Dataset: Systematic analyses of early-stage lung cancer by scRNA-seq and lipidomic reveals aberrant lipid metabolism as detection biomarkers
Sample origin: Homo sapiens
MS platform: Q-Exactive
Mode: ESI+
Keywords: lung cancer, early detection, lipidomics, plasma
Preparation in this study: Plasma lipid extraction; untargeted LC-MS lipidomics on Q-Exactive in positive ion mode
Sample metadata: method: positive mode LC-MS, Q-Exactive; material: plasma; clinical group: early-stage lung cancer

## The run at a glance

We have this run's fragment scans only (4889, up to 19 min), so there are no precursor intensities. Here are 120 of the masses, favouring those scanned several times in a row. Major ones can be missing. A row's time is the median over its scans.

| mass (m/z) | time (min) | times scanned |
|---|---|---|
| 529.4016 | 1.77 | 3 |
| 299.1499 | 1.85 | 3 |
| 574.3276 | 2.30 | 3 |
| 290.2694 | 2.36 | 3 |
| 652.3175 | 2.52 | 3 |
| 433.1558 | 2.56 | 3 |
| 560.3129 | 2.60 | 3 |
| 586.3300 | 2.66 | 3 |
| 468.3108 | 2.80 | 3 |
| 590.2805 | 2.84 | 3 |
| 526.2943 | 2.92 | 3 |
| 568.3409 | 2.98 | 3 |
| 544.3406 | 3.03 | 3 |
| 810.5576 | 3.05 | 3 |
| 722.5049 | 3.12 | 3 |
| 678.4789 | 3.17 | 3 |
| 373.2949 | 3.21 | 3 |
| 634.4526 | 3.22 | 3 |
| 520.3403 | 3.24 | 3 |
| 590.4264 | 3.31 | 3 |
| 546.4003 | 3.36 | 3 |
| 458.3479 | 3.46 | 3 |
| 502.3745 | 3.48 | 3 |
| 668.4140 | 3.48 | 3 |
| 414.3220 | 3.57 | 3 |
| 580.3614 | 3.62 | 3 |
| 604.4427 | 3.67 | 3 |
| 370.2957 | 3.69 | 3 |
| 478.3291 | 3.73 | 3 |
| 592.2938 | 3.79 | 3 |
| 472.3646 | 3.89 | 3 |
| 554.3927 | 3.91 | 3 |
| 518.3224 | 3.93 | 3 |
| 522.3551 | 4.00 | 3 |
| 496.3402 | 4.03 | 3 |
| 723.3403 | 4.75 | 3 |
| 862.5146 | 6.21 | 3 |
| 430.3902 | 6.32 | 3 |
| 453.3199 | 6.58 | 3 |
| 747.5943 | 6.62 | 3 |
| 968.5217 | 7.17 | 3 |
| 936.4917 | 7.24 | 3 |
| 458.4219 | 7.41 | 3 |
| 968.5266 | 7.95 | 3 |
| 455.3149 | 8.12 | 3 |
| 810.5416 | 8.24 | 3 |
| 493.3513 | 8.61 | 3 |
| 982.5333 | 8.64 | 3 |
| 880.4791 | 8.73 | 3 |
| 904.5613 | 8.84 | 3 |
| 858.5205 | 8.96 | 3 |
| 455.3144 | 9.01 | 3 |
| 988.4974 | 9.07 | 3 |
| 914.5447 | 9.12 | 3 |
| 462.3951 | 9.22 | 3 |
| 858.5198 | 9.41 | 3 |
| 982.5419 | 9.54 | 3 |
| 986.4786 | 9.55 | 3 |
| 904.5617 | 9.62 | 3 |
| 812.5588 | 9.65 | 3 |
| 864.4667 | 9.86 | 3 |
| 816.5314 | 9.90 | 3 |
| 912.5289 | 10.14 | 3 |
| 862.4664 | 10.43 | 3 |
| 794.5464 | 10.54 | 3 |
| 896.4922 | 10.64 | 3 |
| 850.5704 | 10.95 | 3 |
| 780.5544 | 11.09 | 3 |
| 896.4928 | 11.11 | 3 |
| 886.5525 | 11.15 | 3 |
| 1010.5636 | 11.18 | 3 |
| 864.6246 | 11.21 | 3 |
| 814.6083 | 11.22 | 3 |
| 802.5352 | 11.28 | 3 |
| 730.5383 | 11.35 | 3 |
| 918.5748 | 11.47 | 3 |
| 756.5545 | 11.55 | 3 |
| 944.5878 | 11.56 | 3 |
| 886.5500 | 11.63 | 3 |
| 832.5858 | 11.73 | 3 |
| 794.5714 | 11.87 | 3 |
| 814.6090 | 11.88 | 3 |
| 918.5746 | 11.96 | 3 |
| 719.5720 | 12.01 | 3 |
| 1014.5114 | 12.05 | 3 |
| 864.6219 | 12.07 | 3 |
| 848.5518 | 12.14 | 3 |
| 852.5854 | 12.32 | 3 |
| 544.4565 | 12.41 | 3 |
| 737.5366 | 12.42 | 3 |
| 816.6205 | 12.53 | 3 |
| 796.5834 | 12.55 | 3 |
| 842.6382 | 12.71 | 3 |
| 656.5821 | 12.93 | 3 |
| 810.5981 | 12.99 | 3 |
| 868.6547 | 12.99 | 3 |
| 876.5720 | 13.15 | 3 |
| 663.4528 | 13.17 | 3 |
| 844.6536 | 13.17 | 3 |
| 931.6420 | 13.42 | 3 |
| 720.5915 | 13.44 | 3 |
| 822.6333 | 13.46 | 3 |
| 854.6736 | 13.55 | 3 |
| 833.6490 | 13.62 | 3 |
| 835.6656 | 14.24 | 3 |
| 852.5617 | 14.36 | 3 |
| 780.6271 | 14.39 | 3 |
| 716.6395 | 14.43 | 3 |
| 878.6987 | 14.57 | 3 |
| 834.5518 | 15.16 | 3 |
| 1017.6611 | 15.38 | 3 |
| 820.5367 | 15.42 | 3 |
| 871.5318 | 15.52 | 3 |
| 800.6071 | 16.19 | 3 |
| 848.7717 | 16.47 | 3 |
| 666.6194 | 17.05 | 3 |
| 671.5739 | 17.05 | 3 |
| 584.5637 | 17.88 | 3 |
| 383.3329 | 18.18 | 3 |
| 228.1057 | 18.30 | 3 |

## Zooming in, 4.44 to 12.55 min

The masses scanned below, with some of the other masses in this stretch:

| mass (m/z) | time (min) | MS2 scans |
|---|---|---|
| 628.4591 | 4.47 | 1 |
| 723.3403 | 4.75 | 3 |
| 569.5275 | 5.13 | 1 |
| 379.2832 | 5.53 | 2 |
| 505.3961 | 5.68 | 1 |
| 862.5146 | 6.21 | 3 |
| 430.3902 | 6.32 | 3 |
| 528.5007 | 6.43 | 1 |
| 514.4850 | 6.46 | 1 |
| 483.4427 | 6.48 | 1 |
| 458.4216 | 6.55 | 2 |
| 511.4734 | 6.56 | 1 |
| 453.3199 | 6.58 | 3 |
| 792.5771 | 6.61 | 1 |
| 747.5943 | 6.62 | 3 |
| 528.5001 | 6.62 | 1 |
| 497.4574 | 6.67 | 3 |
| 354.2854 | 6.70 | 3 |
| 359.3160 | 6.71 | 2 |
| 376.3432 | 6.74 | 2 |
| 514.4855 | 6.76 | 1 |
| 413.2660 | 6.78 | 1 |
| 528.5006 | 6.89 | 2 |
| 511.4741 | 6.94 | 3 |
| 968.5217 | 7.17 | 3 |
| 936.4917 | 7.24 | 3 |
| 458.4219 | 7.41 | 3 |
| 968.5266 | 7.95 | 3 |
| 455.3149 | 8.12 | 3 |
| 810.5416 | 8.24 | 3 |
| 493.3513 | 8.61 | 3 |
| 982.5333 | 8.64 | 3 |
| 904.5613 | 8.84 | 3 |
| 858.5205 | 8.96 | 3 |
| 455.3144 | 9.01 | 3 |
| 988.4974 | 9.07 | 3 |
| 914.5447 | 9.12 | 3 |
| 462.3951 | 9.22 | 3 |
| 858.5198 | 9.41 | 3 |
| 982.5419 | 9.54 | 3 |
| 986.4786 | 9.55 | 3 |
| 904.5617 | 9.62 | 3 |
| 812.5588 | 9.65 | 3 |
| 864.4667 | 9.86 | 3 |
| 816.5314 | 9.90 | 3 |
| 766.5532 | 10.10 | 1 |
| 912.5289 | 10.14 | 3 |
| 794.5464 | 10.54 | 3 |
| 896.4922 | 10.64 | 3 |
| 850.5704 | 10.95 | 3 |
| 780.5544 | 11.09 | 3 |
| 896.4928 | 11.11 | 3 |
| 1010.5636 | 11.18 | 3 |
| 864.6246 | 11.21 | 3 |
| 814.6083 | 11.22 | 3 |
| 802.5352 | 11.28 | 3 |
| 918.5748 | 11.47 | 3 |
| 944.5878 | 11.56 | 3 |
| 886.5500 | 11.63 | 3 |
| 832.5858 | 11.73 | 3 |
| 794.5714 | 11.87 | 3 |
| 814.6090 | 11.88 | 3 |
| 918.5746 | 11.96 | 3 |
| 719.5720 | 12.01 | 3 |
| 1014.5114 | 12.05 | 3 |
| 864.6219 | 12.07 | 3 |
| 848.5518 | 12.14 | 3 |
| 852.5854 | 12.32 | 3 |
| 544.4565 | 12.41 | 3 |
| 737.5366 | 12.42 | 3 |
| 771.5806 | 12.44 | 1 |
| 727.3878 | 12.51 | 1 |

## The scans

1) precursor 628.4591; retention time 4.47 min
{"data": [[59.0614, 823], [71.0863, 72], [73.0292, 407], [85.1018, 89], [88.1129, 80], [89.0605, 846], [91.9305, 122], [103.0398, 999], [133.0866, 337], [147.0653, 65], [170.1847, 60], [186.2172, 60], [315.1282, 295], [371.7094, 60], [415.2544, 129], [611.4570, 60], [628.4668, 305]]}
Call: Low-mass fragments fit 103.0398 C4H7O3+, 89.0605 C4H9O2+, 88.1129 C5H14N+, 85.1018 C6H13+, 73.0292 C3H5O2+, 71.0863 C5H11+, 59.0614 C2H7N2+.

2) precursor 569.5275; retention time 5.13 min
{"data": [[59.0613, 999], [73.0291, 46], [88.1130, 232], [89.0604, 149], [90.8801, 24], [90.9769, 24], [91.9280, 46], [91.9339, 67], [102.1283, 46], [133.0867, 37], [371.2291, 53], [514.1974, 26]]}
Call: Best ion formula, uncertain: C34H69N2O4+. Another ion of the same compound would help confirm this. (p = 0.62).
Annotated peaks: 59.0613 = C2H7N2+; 73.0291 = C3H5O2+; 88.1130 = C5H14N+; 102.1283 = C6H16N+

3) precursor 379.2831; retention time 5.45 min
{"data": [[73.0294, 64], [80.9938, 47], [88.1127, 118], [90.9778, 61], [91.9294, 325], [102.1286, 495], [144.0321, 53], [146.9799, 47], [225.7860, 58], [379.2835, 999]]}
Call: Best ion formula, uncertain: C23H39O4+. May be an in-source fragment.

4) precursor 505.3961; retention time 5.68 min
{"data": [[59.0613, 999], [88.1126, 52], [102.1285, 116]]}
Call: Low-mass fragments fit 102.1285 C6H16N+, 88.1126 C5H14N+, 59.0613 C2H7N2+.

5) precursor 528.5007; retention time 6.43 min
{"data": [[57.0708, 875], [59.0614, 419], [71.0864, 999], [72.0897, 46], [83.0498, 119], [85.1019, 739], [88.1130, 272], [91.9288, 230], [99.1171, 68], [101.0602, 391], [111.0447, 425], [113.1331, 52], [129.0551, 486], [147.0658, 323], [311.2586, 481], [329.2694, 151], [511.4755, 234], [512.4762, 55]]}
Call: Ion formula C32H66NO4+; adduct and structure open. (p = 1.00). Likely class: Fatty Acyls.
Annotated peaks: 57.0708 = C4H9+; 71.0864 = C5H11+; 83.0498 = C5H7O+; 85.1019 = C6H13+; 99.1171 = C7H15+; 101.0602 = C5H9O2+; 111.0447 = C6H7O2+; 113.1331 = C8H17+; 129.0551 = C6H9O3+; 147.0658 = C6H11O4+; 329.2694 = C19H37O4+; 511.4755 = C32H63O4+ (NH3 lost)

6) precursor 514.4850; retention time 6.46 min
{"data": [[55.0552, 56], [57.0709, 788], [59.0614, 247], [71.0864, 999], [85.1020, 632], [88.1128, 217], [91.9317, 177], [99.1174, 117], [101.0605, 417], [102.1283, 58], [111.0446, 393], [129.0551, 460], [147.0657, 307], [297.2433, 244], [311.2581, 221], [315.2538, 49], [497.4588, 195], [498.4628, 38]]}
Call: Ion formula C31H64NO4+; adduct and structure open. (p = 1.00).
Annotated peaks: 55.0552 = C4H7+; 57.0709 = C4H9+; 71.0864 = C5H11+; 85.1020 = C6H13+; 99.1174 = C7H15+; 101.0605 = C5H9O2+; 111.0446 = C6H7O2+; 129.0551 = C6H9O3+; 147.0657 = C6H11O4+; 315.2538 = C18H35O4+; 497.4588 = C31H61O4+ (NH3 lost)

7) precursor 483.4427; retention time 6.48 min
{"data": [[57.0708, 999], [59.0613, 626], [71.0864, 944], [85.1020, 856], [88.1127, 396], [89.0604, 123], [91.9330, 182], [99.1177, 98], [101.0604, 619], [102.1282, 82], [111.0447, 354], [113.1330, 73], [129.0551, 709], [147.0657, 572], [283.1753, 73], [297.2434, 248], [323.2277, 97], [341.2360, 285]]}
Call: Likely formula C30H58O4 ([M+H]+, ion C30H59O4+). (p = 0.96).
Possible structures for C30H58O4 [M+H]+ (probability): bis(10-methylundecyl) hexanedioate, CC(C)CCCCCCCCCOC(=O)CCCCC(=O)OCCCCCCCCCC(C)C, p=0.24; didodecyl hexanedioate, CCCCCCCCCCCCOC(=O)CCCCC(=O)OCCCCCCCCCCCC, p=0.09; bis(2-ethyldecyl) hexanedioate, CCCCCCCCC(CC)COC(=O)CCCCC(=O)OCC(CC)CCCCCCCC, p=0.05; bis(2-butyloctyl) hexanedioate, CCCCCCC(CCCC)COC(=O)CCCCC(=O)OCC(CCCC)CCCCCC, p=0.04; something else, p=0.58
Annotated peaks: 57.0708 = C4H9+; 71.0864 = C5H11+; 85.1020 = C6H13+; 99.1177 = C7H15+; 101.0604 = C5H9O2+; 111.0447 = C6H7O2+; 113.1330 = C8H17+; 129.0551 = C6H9O3+; 147.0657 = C6H11O4+; 297.2434 = C18H33O3+

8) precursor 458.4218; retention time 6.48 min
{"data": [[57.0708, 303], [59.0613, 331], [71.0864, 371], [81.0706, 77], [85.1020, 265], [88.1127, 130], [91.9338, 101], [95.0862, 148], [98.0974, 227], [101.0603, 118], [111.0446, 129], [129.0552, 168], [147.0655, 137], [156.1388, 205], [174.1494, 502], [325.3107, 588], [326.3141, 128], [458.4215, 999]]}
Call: Ion formula C27H56NO4+; adduct and structure open. (p = 0.97).
Possible structures for C27H55NO4 [M+H]+ (probability): CCCCCCCCCCCCCCCCCC(=O)OC(C)CN(CC(C)O)CC(C)O (in silico), p=0.12; something else, p=0.88
Annotated peaks: 57.0708 = C4H9+; 71.0864 = C5H11+; 81.0706 = C6H9+; 85.1020 = C6H13+; 88.1127 = C5H14N+; 95.0862 = C7H11+; 98.0974 = C6H12N+; 101.0603 = C5H9O2+; 111.0446 = C6H7O2+; 129.0552 = C6H9O3+; 147.0655 = C6H11O4+; 156.1388 = C9H18NO+; 174.1494 = C9H20NO2+; 325.3107 = C21H41O2+; 458.4215 = C27H56NO4+ precursor

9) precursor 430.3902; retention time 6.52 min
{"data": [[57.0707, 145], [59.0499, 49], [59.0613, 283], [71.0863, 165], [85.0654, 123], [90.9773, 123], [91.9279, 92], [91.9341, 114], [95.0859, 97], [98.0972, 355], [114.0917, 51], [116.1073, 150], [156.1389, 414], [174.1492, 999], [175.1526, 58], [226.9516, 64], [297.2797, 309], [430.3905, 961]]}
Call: Likely formula C25H51NO4 ([M+H]+, ion C25H52NO4+). (p = 0.96).
Possible structures for C25H51NO4 [M+H]+ (probability): CCCCCCCCCCCCCCCC(=O)OC(C)CN(CC(C)O)CC(C)O (in silico), p=0.19; something else, p=0.81
Annotated peaks: 57.0707 = C4H9+; 59.0499 = C3H7O+; 71.0863 = C5H11+; 85.0654 = C5H9O+; 95.0859 = C7H11+; 98.0972 = C6H12N+; 114.0917 = C6H12NO+; 116.1073 = C6H14NO+; 156.1389 = C9H18NO+; 174.1492 = C9H20NO2+; 297.2797 = C19H37O2+; 430.3905 = C25H52NO4+ precursor

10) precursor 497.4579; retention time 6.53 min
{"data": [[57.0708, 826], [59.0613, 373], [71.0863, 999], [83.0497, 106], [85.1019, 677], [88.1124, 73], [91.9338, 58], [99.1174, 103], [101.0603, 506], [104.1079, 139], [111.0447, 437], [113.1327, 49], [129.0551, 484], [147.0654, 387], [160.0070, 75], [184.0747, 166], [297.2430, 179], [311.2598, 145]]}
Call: Ion formula C31H61O4+; adduct and structure open. (p = 0.99).
Annotated peaks: 57.0708 = C4H9+; 71.0863 = C5H11+; 83.0497 = C5H7O+; 85.1019 = C6H13+; 99.1174 = C7H15+; 101.0603 = C5H9O2+; 111.0447 = C6H7O2+; 113.1327 = C8H17+; 129.0551 = C6H9O3+; 147.0654 = C6H11O4+; 297.2430 = C18H33O3+; 311.2598 = C19H35O3+

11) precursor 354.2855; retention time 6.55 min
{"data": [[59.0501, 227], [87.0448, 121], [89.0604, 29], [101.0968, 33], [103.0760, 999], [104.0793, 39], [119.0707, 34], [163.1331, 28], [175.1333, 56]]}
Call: Likely formula C17H36O6 ([M+NH4]+, ion C17H40NO6+). (p = 0.95).
Possible structures for C17H36O6 [M+NH4]+ (probability): CCCCOCCOCCOCOCCOCCOCCCC, p=0.42; something else, p=0.58
Annotated peaks: 59.0501 = C3H7O+; 87.0448 = C4H7O2+; 103.0760 = C5H11O2+; 175.1333 = C9H19O3+

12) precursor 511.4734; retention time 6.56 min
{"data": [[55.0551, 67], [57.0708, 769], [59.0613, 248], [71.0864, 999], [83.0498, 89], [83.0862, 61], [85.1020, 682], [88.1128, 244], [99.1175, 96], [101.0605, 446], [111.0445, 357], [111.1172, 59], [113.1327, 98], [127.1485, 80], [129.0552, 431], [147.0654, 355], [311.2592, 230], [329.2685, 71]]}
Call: Ion formula C32H63O4+; adduct and structure open. (p = 0.99).
Annotated peaks: 55.0551 = C4H7+; 57.0708 = C4H9+; 71.0864 = C5H11+; 83.0498 = C5H7O+; 83.0862 = C6H11+; 85.1020 = C6H13+; 99.1175 = C7H15+; 101.0605 = C5H9O2+; 111.0445 = C6H7O2+; 111.1172 = C8H15+; 113.1327 = C8H17+; 127.1485 = C9H19+; 129.0552 = C6H9O3+; 147.0654 = C6H11O4+; 311.2592 = C19H35O3+; 329.2685 = C19H37O4+

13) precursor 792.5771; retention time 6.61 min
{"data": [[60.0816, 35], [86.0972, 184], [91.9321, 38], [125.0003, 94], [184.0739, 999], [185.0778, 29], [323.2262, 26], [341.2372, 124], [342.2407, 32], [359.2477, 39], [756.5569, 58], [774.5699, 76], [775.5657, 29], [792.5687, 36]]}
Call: Lipid PC 34:1;O2 (C42H82NO10P, [M+H]+); chains and positions are not fixed. (p = 0.93).
Annotated peaks: 86.0972 = C5H12N+; 125.0003 = C2H6O4P+; 184.0739 = C5H15NO4P+; 756.5569 = C42H79NO8P+ (2 H2O lost); 774.5699 = C42H81NO9P+ (H2O lost)

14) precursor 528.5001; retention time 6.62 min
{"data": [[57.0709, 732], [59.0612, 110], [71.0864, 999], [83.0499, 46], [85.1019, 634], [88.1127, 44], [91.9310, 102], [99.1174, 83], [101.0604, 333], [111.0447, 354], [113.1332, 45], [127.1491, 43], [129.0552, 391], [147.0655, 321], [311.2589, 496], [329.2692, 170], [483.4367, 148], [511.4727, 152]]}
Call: Likely formula C32H62O4 ([M+NH4]+, ion C32H66NO4+). (p = 0.99).
Possible structures for C32H62O4 [M+NH4]+ (probability): bis(11-methyldodecyl) hexanedioate, CC(C)CCCCCCCCCCOC(=O)CCCCC(=O)OCCCCCCCCCCC(C)C, p=0.23; ditridecyl hexanedioate, CCCCCCCCCCCCCOC(=O)CCCCC(=O)OCCCCCCCCCCCCC, p=0.06; bis(3-butylnonyl) hexanedioate, CCCCCCC(CCCC)CCOC(=O)CCCCC(=O)OCCC(CCCC)CCCCCC, p=0.05; something else, p=0.66
Annotated peaks: 57.0709 = C4H9+; 71.0864 = C5H11+; 83.0499 = C5H7O+; 85.1019 = C6H13+; 99.1174 = C7H15+; 101.0604 = C5H9O2+; 111.0447 = C6H7O2+; 113.1332 = C8H17+; 127.1491 = C9H19+; 129.0552 = C6H9O3+; 147.0655 = C6H11O4+; 329.2692 = C19H37O4+; 511.4727 = C32H63O4+ (NH3 lost)

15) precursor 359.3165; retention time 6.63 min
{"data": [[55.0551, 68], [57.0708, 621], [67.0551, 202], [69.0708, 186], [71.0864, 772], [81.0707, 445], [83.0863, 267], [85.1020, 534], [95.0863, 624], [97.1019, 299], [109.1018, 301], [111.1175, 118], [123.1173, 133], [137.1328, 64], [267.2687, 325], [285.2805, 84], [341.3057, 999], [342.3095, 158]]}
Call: MG 18:0, C21H42O4, [M+H]+ (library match).
Annotated peaks: 55.0551 = C4H7+; 57.0708 = C4H9+; 67.0551 = C5H7+; 69.0708 = C5H9+; 71.0864 = C5H11+; 81.0707 = C6H9+; 83.0863 = C6H11+; 85.1020 = C6H13+; 95.0863 = C7H11+; 97.1019 = C7H13+; 109.1018 = C8H13+; 111.1175 = C8H15+; 123.1173 = C9H15+; 137.1328 = C10H17+; 267.2687 = C18H35O+ (C3H8O3 lost); 285.2805 = C18H37O2+ (C3H6O2 lost); 341.3057 = C21H41O3+ (H2O lost)

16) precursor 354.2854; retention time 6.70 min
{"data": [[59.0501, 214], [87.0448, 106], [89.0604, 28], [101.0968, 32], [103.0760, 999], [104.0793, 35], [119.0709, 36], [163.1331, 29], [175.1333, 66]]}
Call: Likely formula C17H36O6 ([M+NH4]+, ion C17H40NO6+). (p = 0.95). Likely class: Organooxygen compounds.
Possible structures for C17H36O6 [M+NH4]+ (probability): CCCCOCCOCCOCOCCOCCOCCCC, p=0.42; something else, p=0.58
Annotated peaks: 59.0501 = C3H7O+; 87.0448 = C4H7O2+; 103.0760 = C5H11O2+; 175.1333 = C9H19O3+

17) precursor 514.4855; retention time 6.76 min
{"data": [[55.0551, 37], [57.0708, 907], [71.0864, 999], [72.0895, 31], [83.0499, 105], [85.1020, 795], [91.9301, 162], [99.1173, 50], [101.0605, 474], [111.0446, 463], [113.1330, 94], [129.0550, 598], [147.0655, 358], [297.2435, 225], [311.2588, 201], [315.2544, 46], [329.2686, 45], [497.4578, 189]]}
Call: Likely formula C31H60O4 ([M+NH4]+, ion C31H64NO4+). (p = 0.99). Likely class: Fatty Acyls.
Possible structures for C31H60O4 [M+NH4]+ (probability): 1-O-dodecyl 6-O-tridecyl hexanedioate, CCCCCCCCCCCCCOC(=O)CCCCC(=O)OCCCCCCCCCCCC, p=0.11; CC(C)CCCCCCCCCCOC(=O)CCCCC(=O)OCCCCCCCCCC(C)C (in silico), p=0.04; something else, p=0.85
Annotated peaks: 57.0708 = C4H9+; 71.0864 = C5H11+; 83.0499 = C5H7O+; 85.1020 = C6H13+; 99.1173 = C7H15+; 101.0605 = C5H9O2+; 111.0446 = C6H7O2+; 113.1330 = C8H17+; 129.0550 = C6H9O3+; 147.0655 = C6H11O4+; 315.2544 = C18H35O4+; 329.2686 = C19H37O4+; 497.4578 = C31H61O4+ (NH3 lost)

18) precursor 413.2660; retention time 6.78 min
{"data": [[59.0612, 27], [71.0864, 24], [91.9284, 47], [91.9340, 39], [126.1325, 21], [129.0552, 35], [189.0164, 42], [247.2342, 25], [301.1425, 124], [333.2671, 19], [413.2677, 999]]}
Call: Ion formula C24H38NaO4+; adduct and structure open. (p = 1.00). Likely class: Benzene and substituted derivatives. May be an in-source fragment.
Annotated peaks: 71.0864 = C5H11+; 129.0552 = C6H9O3+; 189.0164 = C8H6NaO4+; 301.1425 = C16H22NaO4+; 413.2677 = C24H38NaO4+ precursor

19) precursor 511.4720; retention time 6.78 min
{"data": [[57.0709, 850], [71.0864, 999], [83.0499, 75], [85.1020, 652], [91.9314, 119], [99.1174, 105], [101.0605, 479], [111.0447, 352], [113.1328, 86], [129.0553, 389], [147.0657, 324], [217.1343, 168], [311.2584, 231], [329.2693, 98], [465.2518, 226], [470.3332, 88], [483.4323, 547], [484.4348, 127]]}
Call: Ion formula C32H63O4+; adduct and structure open. (p = 0.99). Likely class: Fatty Acyls.
Annotated peaks: 57.0709 = C4H9+; 71.0864 = C5H11+; 83.0499 = C5H7O+; 85.1020 = C6H13+; 99.1174 = C7H15+; 101.0605 = C5H9O2+; 111.0447 = C6H7O2+; 113.1328 = C8H17+; 129.0553 = C6H9O3+; 147.0657 = C6H11O4+; 311.2584 = C19H35O3+; 329.2693 = C19H37O4+

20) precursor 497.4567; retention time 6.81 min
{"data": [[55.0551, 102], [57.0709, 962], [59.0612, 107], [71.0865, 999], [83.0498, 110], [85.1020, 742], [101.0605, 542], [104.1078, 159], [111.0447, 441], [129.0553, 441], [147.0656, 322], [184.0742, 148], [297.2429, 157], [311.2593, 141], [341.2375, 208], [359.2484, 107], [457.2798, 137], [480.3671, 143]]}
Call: Ion formula C31H61O4+; adduct and structure open. (p = 0.99). Likely class: Fatty Acyls.
Annotated peaks: 55.0551 = C4H7+; 57.0709 = C4H9+; 71.0865 = C5H11+; 83.0498 = C5H7O+; 85.1020 = C6H13+; 101.0605 = C5H9O2+; 111.0447 = C6H7O2+; 129.0553 = C6H9O3+; 147.0656 = C6H11O4+; 297.2429 = C18H33O3+; 311.2593 = C19H35O3+

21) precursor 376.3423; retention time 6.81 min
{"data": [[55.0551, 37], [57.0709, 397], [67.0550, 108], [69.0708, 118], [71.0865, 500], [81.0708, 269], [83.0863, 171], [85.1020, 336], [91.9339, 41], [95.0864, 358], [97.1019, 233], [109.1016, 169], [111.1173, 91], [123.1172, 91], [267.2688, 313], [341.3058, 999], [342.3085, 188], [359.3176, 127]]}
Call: Comes out with scan 15, and together they fit one molecule, C21H42O4, as [M+H]+ there and [M+NH4]+ here. Level 3: C21H42O4 | [M+NH4]+ | MG 18:0 or isomer. Branching and the place of the chain on the backbone are not determined.
Annotated peaks: 71.0865 = C5H11+; 81.0708 = C6H9+; 83.0863 = C6H11+; 85.1020 = C6H13+; 95.0864 = C7H11+; 97.1019 = C7H13+; 109.1016 = C8H13+; 111.1173 = C8H15+; 123.1172 = C9H15+; 267.2688 = C18H35O+; 341.3058 = C21H41O3+ (H2O + NH3 lost)

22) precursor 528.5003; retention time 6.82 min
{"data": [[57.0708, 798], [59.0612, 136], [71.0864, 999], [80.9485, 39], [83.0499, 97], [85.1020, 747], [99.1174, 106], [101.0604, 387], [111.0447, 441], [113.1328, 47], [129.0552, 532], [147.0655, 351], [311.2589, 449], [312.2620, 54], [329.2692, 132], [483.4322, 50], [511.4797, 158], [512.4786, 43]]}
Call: Likely formula C32H62O4 ([M+NH4]+, ion C32H66NO4+). (p = 0.99).
Possible structures for C32H62O4 [M+NH4]+ (probability): bis(11-methyldodecyl) hexanedioate, CC(C)CCCCCCCCCCOC(=O)CCCCC(=O)OCCCCCCCCCCC(C)C, p=0.23; ditridecyl hexanedioate, CCCCCCCCCCCCCOC(=O)CCCCC(=O)OCCCCCCCCCCCCC, p=0.06; bis(3-butylnonyl) hexanedioate, CCCCCCC(CCCC)CCOC(=O)CCCCC(=O)OCCC(CCCC)CCCCCC, p=0.05; something else, p=0.66
Annotated peaks: 57.0708 = C4H9+; 71.0864 = C5H11+; 83.0499 = C5H7O+; 85.1020 = C6H13+; 99.1174 = C7H15+; 101.0604 = C5H9O2+; 111.0447 = C6H7O2+; 113.1328 = C8H17+; 129.0552 = C6H9O3+; 147.0655 = C6H11O4+; 329.2692 = C19H37O4+

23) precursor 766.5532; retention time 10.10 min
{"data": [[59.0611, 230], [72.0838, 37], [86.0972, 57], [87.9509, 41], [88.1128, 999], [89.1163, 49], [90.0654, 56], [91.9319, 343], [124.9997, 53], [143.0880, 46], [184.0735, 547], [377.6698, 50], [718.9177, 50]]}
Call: Low-mass fragments fit 88.1128 C5H14N+, 86.0972 C5H12N+, 59.0611 C2H7N2+.

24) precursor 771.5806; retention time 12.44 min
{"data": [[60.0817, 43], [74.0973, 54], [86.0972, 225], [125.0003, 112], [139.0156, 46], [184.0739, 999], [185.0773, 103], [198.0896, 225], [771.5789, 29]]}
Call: Low-mass fragments fit 86.0972 C5H12N+, 74.0973 C4H12N+.

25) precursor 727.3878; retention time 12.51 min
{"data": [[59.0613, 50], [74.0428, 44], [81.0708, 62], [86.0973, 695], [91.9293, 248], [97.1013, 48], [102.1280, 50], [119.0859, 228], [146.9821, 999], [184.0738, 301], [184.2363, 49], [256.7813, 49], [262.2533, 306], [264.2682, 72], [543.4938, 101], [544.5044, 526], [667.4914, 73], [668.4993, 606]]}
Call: Low-mass fragments fit 119.0859 C9H11+, 86.0973 C5H12N+, 81.0708 C6H9+.

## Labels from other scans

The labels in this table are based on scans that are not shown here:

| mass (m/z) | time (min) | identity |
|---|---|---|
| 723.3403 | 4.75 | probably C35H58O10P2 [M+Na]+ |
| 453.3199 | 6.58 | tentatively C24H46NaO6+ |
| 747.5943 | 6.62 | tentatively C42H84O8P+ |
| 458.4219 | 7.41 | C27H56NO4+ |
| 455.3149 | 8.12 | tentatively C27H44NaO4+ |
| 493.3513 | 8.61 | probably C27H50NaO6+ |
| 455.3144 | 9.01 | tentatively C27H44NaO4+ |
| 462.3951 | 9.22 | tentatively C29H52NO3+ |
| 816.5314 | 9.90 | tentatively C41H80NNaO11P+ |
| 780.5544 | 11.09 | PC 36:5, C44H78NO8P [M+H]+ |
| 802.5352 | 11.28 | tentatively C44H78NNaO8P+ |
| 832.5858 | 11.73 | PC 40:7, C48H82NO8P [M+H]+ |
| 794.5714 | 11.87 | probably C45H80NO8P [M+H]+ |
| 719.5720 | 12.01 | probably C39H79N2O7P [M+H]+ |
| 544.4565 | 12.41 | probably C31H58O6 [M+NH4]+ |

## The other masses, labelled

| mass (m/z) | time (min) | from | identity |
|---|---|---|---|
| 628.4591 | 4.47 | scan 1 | unlabelled |
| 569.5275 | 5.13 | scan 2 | tentatively C34H69N2O4+ |
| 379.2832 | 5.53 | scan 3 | tentatively C23H39O4+ |
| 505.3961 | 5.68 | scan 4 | unlabelled |
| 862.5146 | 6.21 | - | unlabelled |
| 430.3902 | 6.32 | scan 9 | probably C25H51NO4 [M+H]+ |
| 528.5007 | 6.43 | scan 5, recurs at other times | C32H66NO4+ (perhaps background, or a peak's tail) |
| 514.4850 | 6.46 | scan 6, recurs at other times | C31H64NO4+ (perhaps background, or a peak's tail) |
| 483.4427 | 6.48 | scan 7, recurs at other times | probably C30H58O4 [M+H]+ (perhaps background, or a peak's tail) |
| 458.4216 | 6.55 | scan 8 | C27H56NO4+ |
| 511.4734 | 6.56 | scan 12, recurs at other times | C32H63O4+ (perhaps background, or a peak's tail) |
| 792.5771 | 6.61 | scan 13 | PC 34:1;O2, C42H82NO10P [M+H]+ |
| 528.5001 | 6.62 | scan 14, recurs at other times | probably C32H62O4 [M+NH4]+ (perhaps background, or a peak's tail) |
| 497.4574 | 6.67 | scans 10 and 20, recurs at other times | C31H61O4+ (perhaps background, or a peak's tail) |
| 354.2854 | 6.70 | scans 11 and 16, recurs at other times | probably C17H36O6 [M+NH4]+ (perhaps background, or a peak's tail) |
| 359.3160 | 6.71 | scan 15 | putatively MG 18:0, C21H42O4 [M+H]+ |
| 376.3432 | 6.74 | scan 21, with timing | probably [M+NH4]+ of the molecule that gives 359.3160 (putatively MG 18:0) |
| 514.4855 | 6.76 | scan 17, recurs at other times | probably C31H60O4 [M+NH4]+ (perhaps background, or a peak's tail) |
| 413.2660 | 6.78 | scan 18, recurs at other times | C24H38NaO4+ (perhaps background, or a peak's tail) |
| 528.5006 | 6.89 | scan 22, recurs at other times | probably C32H62O4 [M+NH4]+ (perhaps background, or a peak's tail) |
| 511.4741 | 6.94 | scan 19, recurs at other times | C32H63O4+ (perhaps background, or a peak's tail) |
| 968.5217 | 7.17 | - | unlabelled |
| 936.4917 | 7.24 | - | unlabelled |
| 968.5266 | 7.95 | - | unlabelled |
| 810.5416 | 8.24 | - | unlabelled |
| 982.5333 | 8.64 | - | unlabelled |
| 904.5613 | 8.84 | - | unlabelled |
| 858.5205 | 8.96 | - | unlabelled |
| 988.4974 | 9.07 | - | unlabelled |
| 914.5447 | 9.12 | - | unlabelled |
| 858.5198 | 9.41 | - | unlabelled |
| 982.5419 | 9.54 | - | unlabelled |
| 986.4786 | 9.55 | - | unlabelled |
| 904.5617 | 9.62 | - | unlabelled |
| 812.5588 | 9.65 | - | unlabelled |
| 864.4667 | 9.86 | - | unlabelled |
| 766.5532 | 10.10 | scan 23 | unlabelled |
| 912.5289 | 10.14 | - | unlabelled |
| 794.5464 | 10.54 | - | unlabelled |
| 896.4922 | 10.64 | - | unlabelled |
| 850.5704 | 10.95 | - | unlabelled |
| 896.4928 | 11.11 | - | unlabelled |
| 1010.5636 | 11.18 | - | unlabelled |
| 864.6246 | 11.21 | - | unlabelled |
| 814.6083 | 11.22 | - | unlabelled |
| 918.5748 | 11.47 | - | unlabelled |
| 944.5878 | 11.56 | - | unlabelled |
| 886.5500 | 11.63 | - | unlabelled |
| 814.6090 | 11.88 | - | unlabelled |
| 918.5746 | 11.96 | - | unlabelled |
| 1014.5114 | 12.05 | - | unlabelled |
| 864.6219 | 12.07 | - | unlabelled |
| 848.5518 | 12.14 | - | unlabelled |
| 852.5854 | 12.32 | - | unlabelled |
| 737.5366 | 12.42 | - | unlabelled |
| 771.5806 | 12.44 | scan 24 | unlabelled |
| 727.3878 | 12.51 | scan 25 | unlabelled |

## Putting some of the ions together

- At 6.71 min, 2 masses probably come from one molecule, putatively MG 18:0 (C21H42O4): 359.3160 [M+H]+ and 376.3432 [M+NH4]+.